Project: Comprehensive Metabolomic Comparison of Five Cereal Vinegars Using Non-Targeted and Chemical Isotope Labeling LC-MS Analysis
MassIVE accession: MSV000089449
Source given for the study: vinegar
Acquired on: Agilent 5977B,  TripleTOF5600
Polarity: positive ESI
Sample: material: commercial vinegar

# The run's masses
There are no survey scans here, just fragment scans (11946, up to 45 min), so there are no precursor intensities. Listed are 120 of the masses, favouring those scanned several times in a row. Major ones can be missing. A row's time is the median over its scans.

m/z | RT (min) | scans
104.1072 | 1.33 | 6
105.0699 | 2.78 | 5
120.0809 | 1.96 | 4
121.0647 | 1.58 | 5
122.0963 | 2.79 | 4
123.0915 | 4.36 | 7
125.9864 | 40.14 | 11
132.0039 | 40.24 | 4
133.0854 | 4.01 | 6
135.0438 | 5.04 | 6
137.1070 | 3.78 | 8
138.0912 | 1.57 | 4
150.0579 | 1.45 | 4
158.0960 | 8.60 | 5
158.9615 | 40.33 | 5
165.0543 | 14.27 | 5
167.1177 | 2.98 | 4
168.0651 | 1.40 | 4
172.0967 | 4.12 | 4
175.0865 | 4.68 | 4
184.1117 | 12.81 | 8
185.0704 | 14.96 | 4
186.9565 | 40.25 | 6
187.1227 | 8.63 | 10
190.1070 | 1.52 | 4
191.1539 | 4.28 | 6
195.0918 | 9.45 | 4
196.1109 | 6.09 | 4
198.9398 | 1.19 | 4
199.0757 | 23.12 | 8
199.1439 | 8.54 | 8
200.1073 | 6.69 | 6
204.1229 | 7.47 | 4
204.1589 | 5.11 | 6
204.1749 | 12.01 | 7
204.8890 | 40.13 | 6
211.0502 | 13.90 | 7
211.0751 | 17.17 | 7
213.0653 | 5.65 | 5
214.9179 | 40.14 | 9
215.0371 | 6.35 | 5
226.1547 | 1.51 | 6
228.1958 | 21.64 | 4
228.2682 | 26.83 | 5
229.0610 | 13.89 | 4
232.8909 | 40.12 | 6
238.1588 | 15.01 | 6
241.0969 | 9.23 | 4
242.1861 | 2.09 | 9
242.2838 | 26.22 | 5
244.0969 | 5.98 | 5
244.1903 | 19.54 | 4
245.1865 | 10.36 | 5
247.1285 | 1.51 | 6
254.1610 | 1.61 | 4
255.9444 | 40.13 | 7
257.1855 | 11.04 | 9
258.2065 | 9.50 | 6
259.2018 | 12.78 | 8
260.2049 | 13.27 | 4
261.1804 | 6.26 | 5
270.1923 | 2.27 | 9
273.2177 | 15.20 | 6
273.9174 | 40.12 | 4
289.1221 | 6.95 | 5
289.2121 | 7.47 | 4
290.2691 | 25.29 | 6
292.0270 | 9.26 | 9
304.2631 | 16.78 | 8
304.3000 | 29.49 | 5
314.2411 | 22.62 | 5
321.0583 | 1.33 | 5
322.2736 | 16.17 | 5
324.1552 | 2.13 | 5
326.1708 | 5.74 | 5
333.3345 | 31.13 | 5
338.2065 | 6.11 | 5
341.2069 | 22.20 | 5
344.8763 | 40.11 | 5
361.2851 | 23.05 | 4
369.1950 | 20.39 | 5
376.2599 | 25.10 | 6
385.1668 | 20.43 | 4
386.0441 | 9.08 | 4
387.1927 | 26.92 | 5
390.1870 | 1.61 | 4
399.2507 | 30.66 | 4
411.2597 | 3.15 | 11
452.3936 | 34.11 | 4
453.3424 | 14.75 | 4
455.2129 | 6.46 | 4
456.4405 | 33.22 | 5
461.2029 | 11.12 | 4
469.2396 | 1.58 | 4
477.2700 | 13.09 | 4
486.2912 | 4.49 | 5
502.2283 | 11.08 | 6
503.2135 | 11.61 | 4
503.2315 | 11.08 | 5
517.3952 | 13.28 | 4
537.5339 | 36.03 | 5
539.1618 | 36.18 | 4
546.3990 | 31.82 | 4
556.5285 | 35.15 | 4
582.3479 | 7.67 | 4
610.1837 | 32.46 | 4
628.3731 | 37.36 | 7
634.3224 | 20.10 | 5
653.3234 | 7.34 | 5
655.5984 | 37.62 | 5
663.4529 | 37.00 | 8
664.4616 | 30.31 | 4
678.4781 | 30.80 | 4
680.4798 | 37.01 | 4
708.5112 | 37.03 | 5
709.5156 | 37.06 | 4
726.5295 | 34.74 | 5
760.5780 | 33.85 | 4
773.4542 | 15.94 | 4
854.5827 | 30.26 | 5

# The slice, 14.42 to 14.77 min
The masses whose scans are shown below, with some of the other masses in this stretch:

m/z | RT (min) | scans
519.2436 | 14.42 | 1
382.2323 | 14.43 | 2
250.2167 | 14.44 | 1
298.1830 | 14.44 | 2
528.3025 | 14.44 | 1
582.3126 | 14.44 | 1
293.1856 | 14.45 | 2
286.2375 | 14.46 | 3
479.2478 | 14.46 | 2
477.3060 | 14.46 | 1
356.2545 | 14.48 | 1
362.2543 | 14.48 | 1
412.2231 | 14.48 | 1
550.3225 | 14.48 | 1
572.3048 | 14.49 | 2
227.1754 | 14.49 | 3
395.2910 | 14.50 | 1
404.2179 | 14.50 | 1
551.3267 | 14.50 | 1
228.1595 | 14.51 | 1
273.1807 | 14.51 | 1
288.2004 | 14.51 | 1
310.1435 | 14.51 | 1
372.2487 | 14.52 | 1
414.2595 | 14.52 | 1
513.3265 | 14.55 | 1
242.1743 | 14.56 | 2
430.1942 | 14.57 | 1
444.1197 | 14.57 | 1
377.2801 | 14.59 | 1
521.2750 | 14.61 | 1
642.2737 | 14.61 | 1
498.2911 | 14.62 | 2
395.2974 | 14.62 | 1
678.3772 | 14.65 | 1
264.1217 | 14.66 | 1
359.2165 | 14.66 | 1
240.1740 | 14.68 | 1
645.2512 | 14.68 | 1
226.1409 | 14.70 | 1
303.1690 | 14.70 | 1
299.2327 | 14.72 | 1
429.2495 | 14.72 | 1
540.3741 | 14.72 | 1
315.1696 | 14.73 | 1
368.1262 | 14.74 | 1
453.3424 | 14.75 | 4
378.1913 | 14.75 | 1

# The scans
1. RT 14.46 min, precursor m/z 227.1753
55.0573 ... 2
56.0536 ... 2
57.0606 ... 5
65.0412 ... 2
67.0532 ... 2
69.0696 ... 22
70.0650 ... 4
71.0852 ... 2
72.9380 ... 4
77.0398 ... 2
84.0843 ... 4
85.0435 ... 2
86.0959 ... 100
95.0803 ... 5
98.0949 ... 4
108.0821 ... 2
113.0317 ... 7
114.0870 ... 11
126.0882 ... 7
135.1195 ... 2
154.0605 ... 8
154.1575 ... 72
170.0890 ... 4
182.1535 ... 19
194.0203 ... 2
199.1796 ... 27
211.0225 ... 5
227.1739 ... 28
Ion formula C12H23N2O2+; adduct and structure open. Class: Carboxylic acids and derivatives. A better scan would help confirm this.
Annotated peaks:
- m/z 227.1739 precursor
- m/z 199.1796 C11H23N2O+ (CO lost)
- m/z 182.1535 C11H20NO+ (CH3NO lost)
- m/z 86.0959 C5H12N+
- m/z 69.0696 C5H9+
Ranked candidates:
- Cyclo-(Leu-Ile), CCC(C)C1N=C(O)C(CC(C)C)N=C1O as [M+H]+ 0.09
- Leucylleucine, CC(C)CC(N)C(=O)NC(CC(C)C)C(=O)O as [M+H-H2O]+ 0.05
- Cyclo(L-leucyl-leucyl), CC(C)CC1NC(=O)C(CC(C)C)NC1=O as [M+H]+ 0.04
- something else 0.82

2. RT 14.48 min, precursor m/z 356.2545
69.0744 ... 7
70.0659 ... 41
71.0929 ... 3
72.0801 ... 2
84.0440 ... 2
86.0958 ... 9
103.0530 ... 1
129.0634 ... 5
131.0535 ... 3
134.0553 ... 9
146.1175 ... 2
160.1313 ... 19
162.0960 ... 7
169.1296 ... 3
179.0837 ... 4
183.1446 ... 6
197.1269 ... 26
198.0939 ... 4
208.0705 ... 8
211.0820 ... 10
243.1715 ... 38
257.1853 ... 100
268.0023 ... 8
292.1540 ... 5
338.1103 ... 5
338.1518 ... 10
Likely formula C18H33N3O4 ([M+H]+, ion C18H34N3O4+). A better scan would help confirm this.
Annotated peaks:
- m/z 257.1853 C13H25N2O3+ (C5H9NO lost)
- m/z 243.1715 C12H23N2O3+
- m/z 134.0553 C3H8N3O3+
- m/z 86.0958 C5H12N+
- m/z 70.0659 C4H8N+

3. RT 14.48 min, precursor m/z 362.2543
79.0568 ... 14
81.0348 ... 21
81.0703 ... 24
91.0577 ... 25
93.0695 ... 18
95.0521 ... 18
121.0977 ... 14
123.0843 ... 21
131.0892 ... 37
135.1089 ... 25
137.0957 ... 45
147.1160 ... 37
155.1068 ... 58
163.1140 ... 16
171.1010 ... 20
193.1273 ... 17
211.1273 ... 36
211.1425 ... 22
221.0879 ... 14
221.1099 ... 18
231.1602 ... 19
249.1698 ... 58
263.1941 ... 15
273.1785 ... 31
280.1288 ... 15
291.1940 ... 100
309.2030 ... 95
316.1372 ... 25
Low-mass fragments fit 93.0695 C7H9+, 81.0703 C6H9+, 81.0348 C5H5O+.

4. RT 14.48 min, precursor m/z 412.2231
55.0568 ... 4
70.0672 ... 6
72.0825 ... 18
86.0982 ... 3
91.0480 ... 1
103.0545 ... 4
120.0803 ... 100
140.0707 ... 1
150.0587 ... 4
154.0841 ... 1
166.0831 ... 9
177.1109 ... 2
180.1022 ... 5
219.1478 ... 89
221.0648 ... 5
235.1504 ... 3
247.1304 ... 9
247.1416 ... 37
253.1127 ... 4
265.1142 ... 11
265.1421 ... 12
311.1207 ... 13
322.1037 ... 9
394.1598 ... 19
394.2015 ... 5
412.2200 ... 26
Likely formula C23H29N3O4 ([M+H]+, ion C23H30N3O4+). A better scan would help confirm this.
Annotated peaks:
- m/z 412.2200 precursor
- m/z 265.1421 C13H19N3O3+•
- m/z 180.1022 C10H14NO2+
- m/z 166.0831 C4H12N3O4+
- m/z 120.0803 C8H10N+
Ranked candidates for C23H29N3O4 [M+H]+:
- Val-Phe-Phe, CC(C)C(N)C(=O)NC(Cc1ccccc1)C(=O)NC(Cc1ccccc1)C(=O)O 0.20
- Phe-Val-Phe, CC(C)C(NC(=O)C(N)Cc1ccccc1)C(=O)NC(Cc1ccccc1)C(=O)O 0.07
- something else 0.73

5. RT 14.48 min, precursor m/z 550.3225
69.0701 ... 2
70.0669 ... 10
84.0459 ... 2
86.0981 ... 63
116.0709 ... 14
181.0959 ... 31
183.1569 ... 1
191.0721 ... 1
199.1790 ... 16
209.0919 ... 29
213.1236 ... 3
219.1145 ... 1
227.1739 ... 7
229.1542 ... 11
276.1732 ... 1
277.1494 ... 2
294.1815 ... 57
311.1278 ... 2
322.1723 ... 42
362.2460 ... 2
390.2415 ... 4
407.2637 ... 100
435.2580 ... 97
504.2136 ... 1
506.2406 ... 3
Likely formula C27H43N5O7 ([M+H]+, ion C27H44N5O7+).
Annotated peaks:
- m/z 322.1723 C11H24N5O6+
- m/z 294.1815 C15H24N3O3+
- m/z 229.1542 C11H21N2O3+
- m/z 209.0919 C10H13N2O3+
- m/z 116.0709 C5H10NO2+
Ranked candidates for C27H43N5O7 [M+H]+:
- CCC(C)C(NC(=O)C1CCCN1C(=O)C1CCC(=O)N1)C(=O)NC(C(=O)N1CCCC1C(=O)O)C(C)CC (in silico) 0.11
- something else 0.89

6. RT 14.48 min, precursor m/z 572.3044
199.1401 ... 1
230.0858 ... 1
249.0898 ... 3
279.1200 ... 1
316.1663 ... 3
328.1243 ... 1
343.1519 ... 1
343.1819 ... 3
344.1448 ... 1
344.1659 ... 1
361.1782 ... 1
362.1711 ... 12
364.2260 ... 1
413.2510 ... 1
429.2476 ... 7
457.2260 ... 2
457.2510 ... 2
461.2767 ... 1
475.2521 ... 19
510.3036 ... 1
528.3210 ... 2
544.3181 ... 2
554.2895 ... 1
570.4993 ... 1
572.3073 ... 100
Comes out with scan 5, and the two masses fit one molecule, C27H43N5O7, as [M+H]+ there and [M+Na]+ here. So this ion is probably C27H43N5NaO7+.
Annotated peaks:
- m/z 572.3073 precursor
- m/z 475.2521 C22H36N4NaO6+ (C5H7NO lost)
- m/z 249.0898 C15H14NaO2+

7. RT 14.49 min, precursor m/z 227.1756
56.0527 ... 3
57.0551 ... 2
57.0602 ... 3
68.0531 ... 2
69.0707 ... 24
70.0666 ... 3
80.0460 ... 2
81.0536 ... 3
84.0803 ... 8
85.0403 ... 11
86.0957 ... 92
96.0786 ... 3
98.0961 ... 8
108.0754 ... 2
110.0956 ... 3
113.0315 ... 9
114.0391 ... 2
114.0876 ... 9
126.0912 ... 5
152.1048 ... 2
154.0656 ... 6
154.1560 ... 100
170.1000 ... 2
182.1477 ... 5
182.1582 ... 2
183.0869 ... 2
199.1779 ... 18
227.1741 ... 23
Likely formula C12H22N2O2 ([M+H]+, ion C12H23N2O2+). A better scan would help confirm this.
Annotated peaks:
- m/z 227.1741 precursor
- m/z 126.0912 C7H12NO+
- m/z 98.0961 C6H12N+
- m/z 86.0957 C5H12N+
- m/z 85.0403 C3H5N2O+
- m/z 84.0803 C5H10N+
- m/z 69.0707 C5H9+
Ranked candidates for C12H22N2O2 [M+H]+:
- Cyclo(L-leucyl-leucyl), CC(C)CC1NC(=O)C(CC(C)C)NC1=O 0.35
- Cyclo-(Leu-Ile), CCC(C)C1N=C(O)C(CC(C)C)N=C1O 0.05
- something else 0.60

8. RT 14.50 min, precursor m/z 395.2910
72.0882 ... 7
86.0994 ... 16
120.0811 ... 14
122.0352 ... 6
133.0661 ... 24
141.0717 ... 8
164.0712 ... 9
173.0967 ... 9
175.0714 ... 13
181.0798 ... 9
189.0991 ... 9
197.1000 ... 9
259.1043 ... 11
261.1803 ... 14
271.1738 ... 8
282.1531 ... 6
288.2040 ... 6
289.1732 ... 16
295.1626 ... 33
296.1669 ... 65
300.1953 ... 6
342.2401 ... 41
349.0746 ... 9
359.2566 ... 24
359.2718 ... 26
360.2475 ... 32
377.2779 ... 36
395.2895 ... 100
Ion formula probably C22H39N2O4+. A better scan would help confirm this.

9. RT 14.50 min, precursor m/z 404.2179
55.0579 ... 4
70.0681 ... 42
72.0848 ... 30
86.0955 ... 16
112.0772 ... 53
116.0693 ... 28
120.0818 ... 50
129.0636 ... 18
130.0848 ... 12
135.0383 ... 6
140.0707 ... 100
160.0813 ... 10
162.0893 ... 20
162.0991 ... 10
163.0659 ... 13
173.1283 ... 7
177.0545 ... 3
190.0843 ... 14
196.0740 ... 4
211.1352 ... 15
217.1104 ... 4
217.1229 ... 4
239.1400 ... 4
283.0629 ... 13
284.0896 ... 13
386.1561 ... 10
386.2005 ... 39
Ion formula probably C21H30N3O5+.

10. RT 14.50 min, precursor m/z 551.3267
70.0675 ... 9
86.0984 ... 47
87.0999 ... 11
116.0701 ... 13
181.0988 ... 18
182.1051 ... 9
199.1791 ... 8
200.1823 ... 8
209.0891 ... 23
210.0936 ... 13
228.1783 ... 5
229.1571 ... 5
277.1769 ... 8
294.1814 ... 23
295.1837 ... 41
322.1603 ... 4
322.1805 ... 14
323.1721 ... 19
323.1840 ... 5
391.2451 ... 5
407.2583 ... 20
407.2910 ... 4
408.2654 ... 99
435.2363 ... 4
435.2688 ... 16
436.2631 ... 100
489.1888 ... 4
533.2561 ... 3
Likely formula C27H43N5O7 ([M+H]+, ion C27H44N5O7+). Class: Polypeptides. The selected precursor is its M+1 isotope peak.

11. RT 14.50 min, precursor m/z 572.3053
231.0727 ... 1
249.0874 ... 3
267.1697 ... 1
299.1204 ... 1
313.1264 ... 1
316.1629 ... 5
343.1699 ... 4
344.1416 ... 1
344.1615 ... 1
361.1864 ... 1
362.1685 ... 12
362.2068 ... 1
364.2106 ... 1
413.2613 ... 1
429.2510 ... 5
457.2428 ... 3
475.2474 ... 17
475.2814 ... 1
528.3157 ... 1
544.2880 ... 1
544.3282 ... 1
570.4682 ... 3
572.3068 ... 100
Elutes with scan 5, and together they fit one molecule, C27H43N5O7, as [M+H]+ there and [M+Na]+ here. That would make the ion C27H43N5NaO7+.
Annotated peaks:
- m/z 572.3068 precursor
- m/z 528.3157 C26H43N5NaO5+ (CO2 lost)
- m/z 475.2474 C25H35N2O7+ (C2H8N3Na lost)
- m/z 344.1615 C18H22N3O4+
- m/z 344.1416 C12H23N3NaO7+
- m/z 343.1699 C24H23O2+
- m/z 231.0727 C7H11N4O5+

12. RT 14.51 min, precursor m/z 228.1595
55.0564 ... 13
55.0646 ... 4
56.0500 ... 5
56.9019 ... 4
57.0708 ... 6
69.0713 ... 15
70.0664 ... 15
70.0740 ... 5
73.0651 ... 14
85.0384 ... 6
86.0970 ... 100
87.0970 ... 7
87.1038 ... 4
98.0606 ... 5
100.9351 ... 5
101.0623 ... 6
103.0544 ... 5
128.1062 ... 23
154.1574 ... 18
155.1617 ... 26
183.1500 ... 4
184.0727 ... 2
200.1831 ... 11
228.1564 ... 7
Ion formula probably C12H22NO3+. Class: Carboxylic acids and derivatives.
Annotated peaks:
- m/z 128.1062 C7H14NO+
- m/z 103.0544 C8H7+
- m/z 98.0606 C5H8NO+
- m/z 86.0970 C5H12N+
- m/z 73.0651 C4H9O+
- m/z 70.0664 C4H8N+
- m/z 57.0708 C4H9+
- m/z 56.0500 C3H6N+

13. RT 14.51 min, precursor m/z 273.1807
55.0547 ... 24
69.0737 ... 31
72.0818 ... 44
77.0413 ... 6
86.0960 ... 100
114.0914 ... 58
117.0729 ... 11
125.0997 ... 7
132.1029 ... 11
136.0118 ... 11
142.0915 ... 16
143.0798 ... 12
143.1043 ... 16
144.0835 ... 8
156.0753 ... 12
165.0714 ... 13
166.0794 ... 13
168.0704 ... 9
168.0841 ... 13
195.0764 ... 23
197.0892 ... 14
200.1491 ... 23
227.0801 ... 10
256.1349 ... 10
Likely formula C13H24N2O4 ([M+H]+, ion C13H25N2O4+). Class: Carboxylic acids and derivatives.
Annotated peaks:
- m/z 132.1029 C6H14NO2+
- m/z 114.0914 C6H12NO+
- m/z 86.0960 C5H12N+
- m/z 72.0818 C4H10N+
- m/z 55.0547 C4H7+
Ranked candidates for C13H24N2O4 [M+H]+:
- CC(=O)NC(C(=O)NC(CC(C)C)C(=O)O)C(C)C 0.11
- something else 0.89

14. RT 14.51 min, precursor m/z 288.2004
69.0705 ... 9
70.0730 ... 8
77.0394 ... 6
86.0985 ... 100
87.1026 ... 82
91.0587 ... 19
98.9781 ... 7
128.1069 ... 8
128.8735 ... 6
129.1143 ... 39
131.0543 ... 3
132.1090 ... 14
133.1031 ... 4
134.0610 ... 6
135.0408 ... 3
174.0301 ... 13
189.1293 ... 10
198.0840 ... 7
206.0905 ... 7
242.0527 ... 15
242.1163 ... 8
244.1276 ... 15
Low-mass fragments fit 77.0394 C6H5+, 69.0705 C5H9+.

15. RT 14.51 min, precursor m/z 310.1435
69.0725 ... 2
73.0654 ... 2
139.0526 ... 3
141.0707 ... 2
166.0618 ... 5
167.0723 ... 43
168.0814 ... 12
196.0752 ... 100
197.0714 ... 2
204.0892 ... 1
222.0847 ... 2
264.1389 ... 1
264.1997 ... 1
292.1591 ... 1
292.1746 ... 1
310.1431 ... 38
Ion formula C19H20NO3+; adduct and structure open.
Annotated peaks:
- m/z 310.1431 precursor
- m/z 196.0752 C13H10NO+
- m/z 168.0814 C12H10N+
- m/z 167.0723 C12H9N+•

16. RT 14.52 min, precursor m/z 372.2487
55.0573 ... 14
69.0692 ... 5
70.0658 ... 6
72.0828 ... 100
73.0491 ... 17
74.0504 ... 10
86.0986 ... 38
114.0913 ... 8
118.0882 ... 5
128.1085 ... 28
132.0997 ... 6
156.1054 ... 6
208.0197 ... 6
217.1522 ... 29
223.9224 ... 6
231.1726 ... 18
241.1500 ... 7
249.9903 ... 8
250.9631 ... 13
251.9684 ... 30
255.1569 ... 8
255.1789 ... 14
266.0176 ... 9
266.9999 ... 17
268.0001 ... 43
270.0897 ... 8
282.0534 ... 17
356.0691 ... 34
Low-mass fragments fit 128.1085 C7H14NO+, 70.0658 C4H8N+.

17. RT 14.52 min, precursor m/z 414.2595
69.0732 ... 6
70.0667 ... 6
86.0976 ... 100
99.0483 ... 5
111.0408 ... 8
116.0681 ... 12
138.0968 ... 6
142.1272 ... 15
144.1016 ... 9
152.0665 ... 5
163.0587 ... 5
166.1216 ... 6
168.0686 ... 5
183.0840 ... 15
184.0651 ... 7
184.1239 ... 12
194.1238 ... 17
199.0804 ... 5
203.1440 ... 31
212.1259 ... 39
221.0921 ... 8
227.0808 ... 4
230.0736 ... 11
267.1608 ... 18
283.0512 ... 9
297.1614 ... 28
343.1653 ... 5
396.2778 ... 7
Low-mass fragments fit 86.0976 C5H12N+. Commonly read as 86.0976 (leucine or isoleucine immonium), though other structures fit. Candidate ion formulas, none certain: C20H36N3O6+, score 0.13.

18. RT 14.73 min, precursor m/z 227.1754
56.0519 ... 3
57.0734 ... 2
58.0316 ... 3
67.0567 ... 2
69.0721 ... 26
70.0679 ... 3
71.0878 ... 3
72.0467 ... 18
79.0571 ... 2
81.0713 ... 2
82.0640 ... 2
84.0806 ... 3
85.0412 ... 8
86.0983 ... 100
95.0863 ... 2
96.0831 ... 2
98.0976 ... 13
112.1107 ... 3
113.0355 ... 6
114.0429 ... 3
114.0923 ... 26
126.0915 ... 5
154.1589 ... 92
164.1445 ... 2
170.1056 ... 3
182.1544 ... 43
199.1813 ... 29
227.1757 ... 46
Ion formula C12H23N2O2+; adduct and structure open.
Annotated peaks:
- m/z 227.1757 precursor
- m/z 199.1813 C11H23N2O+ (CO lost)
- m/z 182.1544 C11H20NO+ (CH3NO lost)
- m/z 154.1589 C10H20N+ (C2H3NO2 lost)
- m/z 126.0915 C7H12NO+
- m/z 114.0923 C6H12NO+
- m/z 113.0355 C4H5N2O2+
- m/z 98.0976 C6H12N+

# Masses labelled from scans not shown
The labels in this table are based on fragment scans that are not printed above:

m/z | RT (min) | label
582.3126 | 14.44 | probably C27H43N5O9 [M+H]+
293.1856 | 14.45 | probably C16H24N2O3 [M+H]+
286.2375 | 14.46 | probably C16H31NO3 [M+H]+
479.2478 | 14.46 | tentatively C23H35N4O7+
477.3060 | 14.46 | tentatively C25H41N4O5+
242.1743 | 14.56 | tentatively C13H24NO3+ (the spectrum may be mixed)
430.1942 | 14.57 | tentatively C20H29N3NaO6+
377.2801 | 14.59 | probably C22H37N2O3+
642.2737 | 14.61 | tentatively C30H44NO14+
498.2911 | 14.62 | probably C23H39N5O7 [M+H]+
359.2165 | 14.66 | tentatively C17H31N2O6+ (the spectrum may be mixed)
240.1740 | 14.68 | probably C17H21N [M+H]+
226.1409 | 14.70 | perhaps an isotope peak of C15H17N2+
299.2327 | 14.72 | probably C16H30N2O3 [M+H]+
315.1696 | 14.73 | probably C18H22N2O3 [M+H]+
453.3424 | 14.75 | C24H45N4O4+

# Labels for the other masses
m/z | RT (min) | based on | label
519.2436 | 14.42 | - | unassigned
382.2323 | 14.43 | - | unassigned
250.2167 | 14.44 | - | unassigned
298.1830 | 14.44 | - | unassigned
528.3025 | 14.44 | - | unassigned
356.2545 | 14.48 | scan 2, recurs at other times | probably C18H33N3O4 [M+H]+ (perhaps background, or a peak's tail)
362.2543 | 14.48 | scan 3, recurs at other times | unassigned (perhaps background, or a peak's tail)
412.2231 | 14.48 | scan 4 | probably C23H29N3O4 [M+H]+
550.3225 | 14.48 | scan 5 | probably C27H43N5O7 [M+H]+
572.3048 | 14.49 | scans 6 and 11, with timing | probably [M+Na]+ of the molecule that gives 550.3225 (C27H43N5O7)
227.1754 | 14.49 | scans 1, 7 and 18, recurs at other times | probably C12H22N2O2 [M+H]+ (perhaps background, or a peak's tail)
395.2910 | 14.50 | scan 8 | tentatively C22H39N2O4+
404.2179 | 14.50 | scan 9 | tentatively C21H30N3O5+
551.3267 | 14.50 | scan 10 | perhaps an isotope peak of C27H44N5O7+
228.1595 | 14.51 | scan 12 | tentatively C12H22NO3+
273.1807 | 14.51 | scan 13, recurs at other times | probably C13H24N2O4 [M+H]+ (perhaps background, or a peak's tail)
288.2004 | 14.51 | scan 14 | unassigned
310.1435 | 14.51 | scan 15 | C19H20NO3+
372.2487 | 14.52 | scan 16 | unassigned
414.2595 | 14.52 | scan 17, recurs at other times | unassigned (perhaps background, or a peak's tail)
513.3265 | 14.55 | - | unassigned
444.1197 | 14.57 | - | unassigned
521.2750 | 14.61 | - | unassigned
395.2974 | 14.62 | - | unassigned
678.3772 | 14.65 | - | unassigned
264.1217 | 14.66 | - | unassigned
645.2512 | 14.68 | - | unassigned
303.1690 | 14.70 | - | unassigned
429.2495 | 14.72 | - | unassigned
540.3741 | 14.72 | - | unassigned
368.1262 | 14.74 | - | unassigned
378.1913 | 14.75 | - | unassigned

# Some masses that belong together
- At 14.48 min, 2 masses probably come from one molecule, C27H43N5O7: 550.3225 [M+H]+ and 572.3048 [M+Na]+.